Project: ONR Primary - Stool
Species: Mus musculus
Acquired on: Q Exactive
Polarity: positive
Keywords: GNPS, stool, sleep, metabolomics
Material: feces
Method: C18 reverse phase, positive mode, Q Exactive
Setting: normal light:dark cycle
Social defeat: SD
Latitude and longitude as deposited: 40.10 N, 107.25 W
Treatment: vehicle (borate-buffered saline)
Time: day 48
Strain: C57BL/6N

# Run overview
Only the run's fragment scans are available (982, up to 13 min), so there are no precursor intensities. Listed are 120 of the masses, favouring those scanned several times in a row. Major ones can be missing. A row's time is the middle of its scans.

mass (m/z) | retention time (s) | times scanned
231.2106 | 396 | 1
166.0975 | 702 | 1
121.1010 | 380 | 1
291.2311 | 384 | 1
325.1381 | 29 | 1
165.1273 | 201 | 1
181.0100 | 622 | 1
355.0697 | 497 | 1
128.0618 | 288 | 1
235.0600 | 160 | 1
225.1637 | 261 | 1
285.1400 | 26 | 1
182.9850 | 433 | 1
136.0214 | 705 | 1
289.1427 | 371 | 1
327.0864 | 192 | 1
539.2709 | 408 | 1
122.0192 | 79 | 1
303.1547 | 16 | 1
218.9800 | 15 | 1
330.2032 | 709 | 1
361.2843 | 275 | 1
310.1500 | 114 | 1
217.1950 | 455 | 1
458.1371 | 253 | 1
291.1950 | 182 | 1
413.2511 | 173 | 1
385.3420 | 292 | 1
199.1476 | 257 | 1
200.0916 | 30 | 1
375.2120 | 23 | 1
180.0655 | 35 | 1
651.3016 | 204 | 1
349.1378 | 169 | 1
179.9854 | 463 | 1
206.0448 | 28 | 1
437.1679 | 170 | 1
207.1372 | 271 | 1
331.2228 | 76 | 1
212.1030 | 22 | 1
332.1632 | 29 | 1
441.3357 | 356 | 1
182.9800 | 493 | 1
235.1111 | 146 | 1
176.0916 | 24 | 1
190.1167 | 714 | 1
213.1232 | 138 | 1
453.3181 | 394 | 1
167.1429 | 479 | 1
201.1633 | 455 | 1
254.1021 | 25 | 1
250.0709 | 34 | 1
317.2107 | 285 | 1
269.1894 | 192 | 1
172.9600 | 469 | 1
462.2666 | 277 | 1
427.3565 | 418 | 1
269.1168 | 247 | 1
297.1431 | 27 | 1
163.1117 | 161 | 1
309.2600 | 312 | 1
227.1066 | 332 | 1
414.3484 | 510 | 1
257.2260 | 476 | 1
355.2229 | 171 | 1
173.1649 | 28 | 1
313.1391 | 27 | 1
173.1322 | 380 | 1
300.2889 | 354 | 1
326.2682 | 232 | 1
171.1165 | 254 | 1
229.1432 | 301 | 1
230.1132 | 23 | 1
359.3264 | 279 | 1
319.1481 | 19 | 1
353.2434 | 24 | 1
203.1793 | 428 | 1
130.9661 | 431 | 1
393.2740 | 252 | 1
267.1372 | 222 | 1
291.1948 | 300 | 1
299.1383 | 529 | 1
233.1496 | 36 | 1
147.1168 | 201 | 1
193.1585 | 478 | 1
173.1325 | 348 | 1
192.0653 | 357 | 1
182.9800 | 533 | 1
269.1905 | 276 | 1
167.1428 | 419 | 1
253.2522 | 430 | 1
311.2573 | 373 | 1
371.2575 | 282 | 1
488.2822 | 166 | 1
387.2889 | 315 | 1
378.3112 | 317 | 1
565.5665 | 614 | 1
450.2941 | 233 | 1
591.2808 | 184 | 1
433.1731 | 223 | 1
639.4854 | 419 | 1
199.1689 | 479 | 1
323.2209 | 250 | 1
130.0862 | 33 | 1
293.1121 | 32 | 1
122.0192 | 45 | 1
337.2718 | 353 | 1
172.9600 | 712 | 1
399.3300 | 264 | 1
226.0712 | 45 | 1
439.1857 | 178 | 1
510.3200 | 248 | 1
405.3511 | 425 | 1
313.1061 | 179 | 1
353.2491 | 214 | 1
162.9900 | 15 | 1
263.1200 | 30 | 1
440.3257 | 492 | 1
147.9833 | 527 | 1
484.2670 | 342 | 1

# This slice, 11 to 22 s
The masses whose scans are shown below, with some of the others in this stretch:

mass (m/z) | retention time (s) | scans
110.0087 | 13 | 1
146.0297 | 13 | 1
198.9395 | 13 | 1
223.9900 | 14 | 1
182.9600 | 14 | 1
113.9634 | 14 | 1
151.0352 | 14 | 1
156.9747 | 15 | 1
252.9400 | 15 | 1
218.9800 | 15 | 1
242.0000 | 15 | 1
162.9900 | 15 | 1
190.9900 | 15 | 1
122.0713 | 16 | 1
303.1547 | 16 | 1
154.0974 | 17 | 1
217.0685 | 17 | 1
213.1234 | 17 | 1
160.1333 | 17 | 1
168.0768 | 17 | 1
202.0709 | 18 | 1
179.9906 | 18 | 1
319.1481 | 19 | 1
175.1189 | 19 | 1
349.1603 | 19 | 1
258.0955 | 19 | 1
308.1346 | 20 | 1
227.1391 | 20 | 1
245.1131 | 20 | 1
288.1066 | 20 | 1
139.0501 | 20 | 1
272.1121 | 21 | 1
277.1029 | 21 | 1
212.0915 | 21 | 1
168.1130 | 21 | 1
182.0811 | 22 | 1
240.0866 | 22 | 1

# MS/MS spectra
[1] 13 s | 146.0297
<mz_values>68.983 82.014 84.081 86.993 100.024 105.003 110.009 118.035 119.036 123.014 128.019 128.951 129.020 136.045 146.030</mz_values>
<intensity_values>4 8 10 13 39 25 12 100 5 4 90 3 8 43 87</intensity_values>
Probably not a sample metabolite as such: magnesium adduct ion, MgC3H8NO4+.

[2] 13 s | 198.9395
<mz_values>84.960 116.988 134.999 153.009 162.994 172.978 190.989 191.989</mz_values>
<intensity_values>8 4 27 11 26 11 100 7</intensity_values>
Likely inorganic or metal-containing ion. A better scan would help confirm this.

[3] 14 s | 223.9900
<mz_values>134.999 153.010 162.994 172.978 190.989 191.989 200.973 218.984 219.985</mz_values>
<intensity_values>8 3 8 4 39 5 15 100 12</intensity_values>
Likely metal adduct ion.

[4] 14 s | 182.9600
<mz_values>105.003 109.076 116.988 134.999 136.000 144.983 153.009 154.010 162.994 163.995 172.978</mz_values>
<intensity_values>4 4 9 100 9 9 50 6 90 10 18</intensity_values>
Probably not a sample metabolite as such: calcium adduct ion, CaC6H2NO2Na+.

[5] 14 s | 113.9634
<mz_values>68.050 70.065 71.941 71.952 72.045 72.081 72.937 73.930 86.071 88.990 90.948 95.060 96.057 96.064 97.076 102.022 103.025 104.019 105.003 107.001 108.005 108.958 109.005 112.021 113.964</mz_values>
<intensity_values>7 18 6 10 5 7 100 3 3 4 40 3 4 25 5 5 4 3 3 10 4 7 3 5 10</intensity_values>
Probably not a sample metabolite as such: iron adduct ion, FeC2H4NO+.

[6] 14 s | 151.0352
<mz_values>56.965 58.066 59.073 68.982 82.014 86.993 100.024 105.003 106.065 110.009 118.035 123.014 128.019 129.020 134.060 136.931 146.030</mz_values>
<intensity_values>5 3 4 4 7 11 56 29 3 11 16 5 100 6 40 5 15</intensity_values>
Probably not a sample metabolite as such: magnesium adduct ion, MgC5H7N2O2+.

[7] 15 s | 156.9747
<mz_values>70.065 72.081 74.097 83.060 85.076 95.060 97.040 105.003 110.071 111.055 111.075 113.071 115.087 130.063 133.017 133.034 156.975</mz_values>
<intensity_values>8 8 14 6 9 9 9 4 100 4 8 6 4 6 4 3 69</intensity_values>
Formula: undetermined. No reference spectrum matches.

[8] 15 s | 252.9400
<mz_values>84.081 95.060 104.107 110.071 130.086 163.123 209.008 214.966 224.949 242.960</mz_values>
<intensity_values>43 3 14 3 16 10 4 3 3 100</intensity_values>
Formula: undetermined. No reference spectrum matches.

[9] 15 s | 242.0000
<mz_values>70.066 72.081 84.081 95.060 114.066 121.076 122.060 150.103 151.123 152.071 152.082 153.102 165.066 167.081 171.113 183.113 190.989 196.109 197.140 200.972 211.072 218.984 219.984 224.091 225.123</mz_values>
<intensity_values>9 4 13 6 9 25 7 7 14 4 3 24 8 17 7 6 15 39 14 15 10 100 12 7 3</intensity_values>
Likely inorganic or metal-containing ion. A better scan would help confirm this.

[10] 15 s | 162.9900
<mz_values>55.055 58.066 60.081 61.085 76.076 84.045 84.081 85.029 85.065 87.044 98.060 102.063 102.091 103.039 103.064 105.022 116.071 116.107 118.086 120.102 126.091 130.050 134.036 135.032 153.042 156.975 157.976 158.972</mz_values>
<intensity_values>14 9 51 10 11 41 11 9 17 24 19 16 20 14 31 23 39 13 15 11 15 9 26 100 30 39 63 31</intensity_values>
Formula: undetermined. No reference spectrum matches.

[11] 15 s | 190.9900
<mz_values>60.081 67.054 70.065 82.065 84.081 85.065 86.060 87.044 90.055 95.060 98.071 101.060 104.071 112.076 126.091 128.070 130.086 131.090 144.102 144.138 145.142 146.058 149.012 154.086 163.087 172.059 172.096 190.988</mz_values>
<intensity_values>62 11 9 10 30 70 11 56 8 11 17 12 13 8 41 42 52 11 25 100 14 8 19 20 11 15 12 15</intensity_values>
Formula: undetermined. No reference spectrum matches.

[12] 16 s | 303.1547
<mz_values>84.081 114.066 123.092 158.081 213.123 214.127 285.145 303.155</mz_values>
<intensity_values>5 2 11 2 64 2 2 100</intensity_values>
Ion formula probably C13H23N2O6+. A better scan would help confirm this.
Chance of each structure for C13H22N2O6 [M+H]+: 0.10 Palythinol, COC1=C(NC(C)CO)CC(O)(CO)CC1=NCC(=O)O; 0.04 COC1=C(NCCO)CC(O)(CO)CC1=[N+](C)CC(=O)[O-]; 0.86 none of these
Annotated peaks: 303.155 = precursor; 213.123 = C10H17N2O3+ (loss of C3H6O3); 123.092 = C7H11N2+; 84.081 = C5H10N+

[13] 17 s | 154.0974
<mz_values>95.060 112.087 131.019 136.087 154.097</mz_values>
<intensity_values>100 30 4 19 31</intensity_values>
Likely N-Acetylhistamine, CC(=O)NCCc1c[nH]cn1 (C7H11N3O, [M+H]+).
Chance of each structure for C7H11N3O [M+H]+: 0.88 N-Acetylhistamine, CC(=O)NCCc1c[nH]cn1; 0.12 none of these
Annotated peaks: 154.097 = precursor; 136.087 = C7H10N3+ (loss of H2O); 112.087 = C5H10N3+ (loss of C2H2O); 95.060 = C5H7N2+ from *CCc1c[nH]cn1

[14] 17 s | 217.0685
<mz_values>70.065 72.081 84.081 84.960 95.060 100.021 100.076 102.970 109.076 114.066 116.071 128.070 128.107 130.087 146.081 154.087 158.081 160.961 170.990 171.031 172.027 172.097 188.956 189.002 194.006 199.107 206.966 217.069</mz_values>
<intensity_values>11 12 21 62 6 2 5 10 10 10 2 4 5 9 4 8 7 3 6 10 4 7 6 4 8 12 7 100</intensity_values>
Fragments with one fitting formula: 114.066 C4H8N3O+, 109.076 C6H9N2+, 95.060 C5H7N2+, 70.065 C4H8N+. Formula: undetermined. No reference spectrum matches.

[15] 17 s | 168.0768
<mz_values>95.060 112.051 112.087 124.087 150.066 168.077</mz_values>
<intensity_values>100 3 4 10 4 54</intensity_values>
Likely Spinacine, O=C(O)C1Cc2[nH]cnc2CN1 (C7H9N3O2, [M+H]+). Class: Carboxylic acids and derivatives.
Chance of each structure for C7H9N3O2 [M+H]+: 0.85 Spinacine, O=C(O)C1Cc2[nH]cnc2CN1; 0.15 none of these
Annotated peaks: 168.077 = precursor; 124.087 = C6H10N3+ (loss of CO2); 95.060 = C5H7N2+ (loss of C2H3NO2)

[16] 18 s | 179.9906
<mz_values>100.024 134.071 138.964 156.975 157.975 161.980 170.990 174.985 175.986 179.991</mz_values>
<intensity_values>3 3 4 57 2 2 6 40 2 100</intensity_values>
Likely inorganic or metal-containing ion.

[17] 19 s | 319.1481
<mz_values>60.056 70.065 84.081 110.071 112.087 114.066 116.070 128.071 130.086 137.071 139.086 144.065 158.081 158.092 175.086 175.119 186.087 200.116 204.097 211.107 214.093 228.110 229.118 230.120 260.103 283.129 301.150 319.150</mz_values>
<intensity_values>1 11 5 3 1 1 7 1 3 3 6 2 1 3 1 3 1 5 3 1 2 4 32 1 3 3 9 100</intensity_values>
Mass differences fit C6H12O6 to 139.086, C8H13NO5 to 116.070. Fragments with one fitting formula: 158.092 C6H12N3O2+, 144.065 C6H10NO3+, 139.086 C7H11N2O+, 137.071 C7H9N2O+, 130.086 C6H12NO2+, 116.070 C5H10NO2+, 110.071 C5H8N3+, 84.081 C5H10N+, 70.065 C4H8N+. Formula: undetermined. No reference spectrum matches.

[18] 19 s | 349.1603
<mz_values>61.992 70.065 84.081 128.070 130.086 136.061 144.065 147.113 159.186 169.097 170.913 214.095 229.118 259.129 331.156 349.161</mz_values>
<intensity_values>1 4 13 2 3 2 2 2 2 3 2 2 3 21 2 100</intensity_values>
Ion formula probably C14H25N2O8+. This ion alone may not settle the call.
Annotated peaks: 349.161 = precursor; 259.129 = C11H19N2O5+ (loss of C3H6O3); 229.118 = C10H17N2O4+; 169.097 = C8H13N2O2+; 147.113 = C6H15N2O2+; 144.065 = C6H10NO3+; 136.061 = C4H10NO4+; 130.086 = C6H12NO2+; 128.070 = C6H10NO2+; 84.081 = C5H10N+; 70.065 = C4H8N+

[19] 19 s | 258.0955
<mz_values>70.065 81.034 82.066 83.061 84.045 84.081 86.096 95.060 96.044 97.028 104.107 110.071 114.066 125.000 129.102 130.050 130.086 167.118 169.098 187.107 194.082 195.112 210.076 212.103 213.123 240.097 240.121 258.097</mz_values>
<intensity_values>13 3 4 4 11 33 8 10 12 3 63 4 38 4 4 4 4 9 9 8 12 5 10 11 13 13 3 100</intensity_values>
Fragments with one fitting formula: 130.050 C5H8NO3+, 114.066 C4H8N3O+, 110.071 C5H8N3+, 104.107 C5H14NO+, 97.028 C5H5O2+, 96.044 C5H6NO+, 95.060 C5H7N2+, 86.096 C5H12N+, 84.081 C5H10N+, 84.045 C4H6NO+, 83.061 C4H7N2+, 82.066 C5H8N+, 81.034 C5H5O+, 70.065 C4H8N+. Formula: undetermined. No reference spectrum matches.

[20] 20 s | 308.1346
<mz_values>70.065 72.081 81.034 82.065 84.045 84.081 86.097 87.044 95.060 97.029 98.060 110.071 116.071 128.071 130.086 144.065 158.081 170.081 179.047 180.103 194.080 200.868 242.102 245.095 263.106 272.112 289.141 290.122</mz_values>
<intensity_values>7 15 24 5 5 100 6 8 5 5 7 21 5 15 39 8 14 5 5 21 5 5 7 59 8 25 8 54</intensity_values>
Mass differences fit C6H12O6 to 128.071. Fragments with one fitting formula: 170.081 C8H12NO3+, 158.081 C7H12NO3+, 144.065 C6H10NO3+, 130.086 C6H12NO2+, 128.071 C6H10NO2+, 116.071 C5H10NO2+, 110.071 C5H8N3+, 98.060 C5H8NO+, 97.029 C5H5O2+, 95.060 C5H7N2+, 87.044 C4H7O2+, 86.097 C5H12N+, 84.081 C5H10N+, 81.034 C5H5O+, 72.081 C4H10N+, 70.065 C4H8N+. Formula: undetermined. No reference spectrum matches.

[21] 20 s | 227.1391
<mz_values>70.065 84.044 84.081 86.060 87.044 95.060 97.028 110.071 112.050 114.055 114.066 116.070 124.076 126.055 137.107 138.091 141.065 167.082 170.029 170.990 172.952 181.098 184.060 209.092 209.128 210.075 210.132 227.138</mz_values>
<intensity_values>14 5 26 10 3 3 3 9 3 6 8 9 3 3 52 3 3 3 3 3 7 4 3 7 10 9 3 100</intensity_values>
Likely formula C11H18N2O3 ([M+H]+, ion C11H19N2O3+). Class: Carboxylic acids and derivatives.
Annotated peaks: 227.138 = precursor; 209.128 = C11H17N2O2+ (loss of H2O); 181.098 = C9H13N2O2+ (loss of C2H6O); 167.082 = C8H11N2O2+ (loss of C3H8O); 141.065 = C6H9N2O2+ (loss of C5H10O); 138.091 = C8H12NO+ (loss of C3H7NO2); 137.107 = C8H13N2+ (loss of C3H6O3); 126.055 = C6H8NO2+; 124.076 = C7H10NO+; 116.070 = C5H10NO2+; 114.055 = C5H8NO2+; 97.028 = C5H5O2+; 95.060 = C5H7N2+; 87.044 = C4H7O2+; 86.060 = C4H8NO+; 84.081 = C5H10N+; 84.044 = C4H6NO+; 70.065 = C4H8N+

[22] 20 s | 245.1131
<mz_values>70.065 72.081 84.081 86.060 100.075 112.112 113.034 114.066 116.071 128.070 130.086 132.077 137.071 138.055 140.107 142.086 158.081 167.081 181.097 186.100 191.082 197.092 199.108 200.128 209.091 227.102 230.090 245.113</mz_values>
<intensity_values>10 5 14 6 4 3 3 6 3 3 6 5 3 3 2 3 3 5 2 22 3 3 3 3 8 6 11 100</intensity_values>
Likely formula C10H16N2O5 ([M+H]+, ion C10H17N2O5+).
Chance of each structure for C10H16N2O5 [M+H]+: 0.23 Prolylglutamic acid, O=C(O)CCC(NC(=O)C1CCCN1)C(=O)O; 0.04 Glu-Pro, NC(CCC(=O)O)C(=O)N1CCCC1C(=O)O; 0.73 none of these
Annotated peaks: 245.113 = precursor; 230.090 = C9H14N2O5+•; 227.102 = C10H15N2O4+ (loss of H2O); 209.091 = C10H13N2O3+ (loss of 2 H2O); 199.108 = C9H15N2O3+ (loss of CH2O2); 197.092 = C9H13N2O3+ (loss of CH4O2); 191.082 = C10H11N2O2+ (loss of 3 H2O); 181.097 = C9H13N2O2+ (loss of CH2O2 + H2O); 167.081 = C8H11N2O2+ (loss of C2H6O3); 158.081 = C7H12NO3+ (loss of C3H5NO2); 142.086 = C7H12NO2+; 140.107 = C8H14NO+; 138.055 = C7H8NO2+; 137.071 = C7H9N2O+; 130.086 = C6H12NO2+; 128.070 = C6H10NO2+; 116.071 = C5H10NO2+; 113.034 = C4H5N2O2+; 112.112 = C7H14N+; 100.075 = C5H10NO+; 86.060 = C4H8NO+; 84.081 = C5H10N+; 72.081 = C4H10N+; 70.065 = C4H8N+

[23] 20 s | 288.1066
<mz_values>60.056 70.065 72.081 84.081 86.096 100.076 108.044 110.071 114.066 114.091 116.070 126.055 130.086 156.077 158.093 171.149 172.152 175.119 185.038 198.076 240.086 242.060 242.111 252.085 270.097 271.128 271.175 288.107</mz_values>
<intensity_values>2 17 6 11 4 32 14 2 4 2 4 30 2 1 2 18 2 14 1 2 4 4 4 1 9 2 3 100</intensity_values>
Mass differences fit H2O to 270.097, C6H10O5 to 126.055, C6H12O6 to 108.044. Fragments with one fitting formula: 158.093 C6H12N3O2+, 130.086 C6H12NO2+, 126.055 C6H8NO2+, 116.070 C5H10NO2+, 114.091 C6H12NO+, 114.066 C4H8N3O+, 110.071 C5H8N3+, 108.044 C6H6NO+, 100.076 C5H10NO+, 86.096 C5H12N+, 84.081 C5H10N+, 72.081 C4H10N+, 70.065 C4H8N+. Formula: undetermined. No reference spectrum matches.

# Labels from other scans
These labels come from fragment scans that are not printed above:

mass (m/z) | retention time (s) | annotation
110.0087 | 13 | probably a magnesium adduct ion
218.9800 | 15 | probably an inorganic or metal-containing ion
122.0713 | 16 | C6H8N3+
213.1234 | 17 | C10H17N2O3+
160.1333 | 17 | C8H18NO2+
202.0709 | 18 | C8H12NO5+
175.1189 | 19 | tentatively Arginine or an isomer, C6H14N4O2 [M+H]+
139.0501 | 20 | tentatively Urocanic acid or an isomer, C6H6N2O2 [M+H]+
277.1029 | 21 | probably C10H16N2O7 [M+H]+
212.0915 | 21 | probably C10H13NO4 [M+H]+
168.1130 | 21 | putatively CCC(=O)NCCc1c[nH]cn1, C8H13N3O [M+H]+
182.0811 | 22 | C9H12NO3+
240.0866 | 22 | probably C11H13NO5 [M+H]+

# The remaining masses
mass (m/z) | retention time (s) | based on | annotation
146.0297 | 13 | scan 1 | probably a magnesium adduct ion
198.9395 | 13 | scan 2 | probably an inorganic or metal-containing ion
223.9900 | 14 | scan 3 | probably a metal adduct ion
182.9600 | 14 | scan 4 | probably a calcium adduct ion
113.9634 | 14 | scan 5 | probably an iron adduct ion
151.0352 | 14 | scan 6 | probably a magnesium adduct ion
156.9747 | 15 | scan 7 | unknown
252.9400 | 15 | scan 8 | unknown
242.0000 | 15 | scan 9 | probably an inorganic or metal-containing ion
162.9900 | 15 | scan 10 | unknown
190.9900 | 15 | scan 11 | unknown
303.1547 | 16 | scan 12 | tentatively C13H23N2O6+
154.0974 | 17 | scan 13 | likely N-Acetylhistamine, C7H11N3O [M+H]+
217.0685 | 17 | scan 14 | unknown
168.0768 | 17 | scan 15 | likely Spinacine, C7H9N3O2 [M+H]+
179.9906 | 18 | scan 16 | probably an inorganic or metal-containing ion
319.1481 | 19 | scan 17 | unknown
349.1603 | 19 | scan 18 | tentatively C14H25N2O8+
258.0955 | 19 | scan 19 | unknown
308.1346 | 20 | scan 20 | unknown
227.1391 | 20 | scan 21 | probably C11H18N2O3 [M+H]+
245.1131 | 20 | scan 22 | probably C10H16N2O5 [M+H]+
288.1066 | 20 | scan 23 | unknown
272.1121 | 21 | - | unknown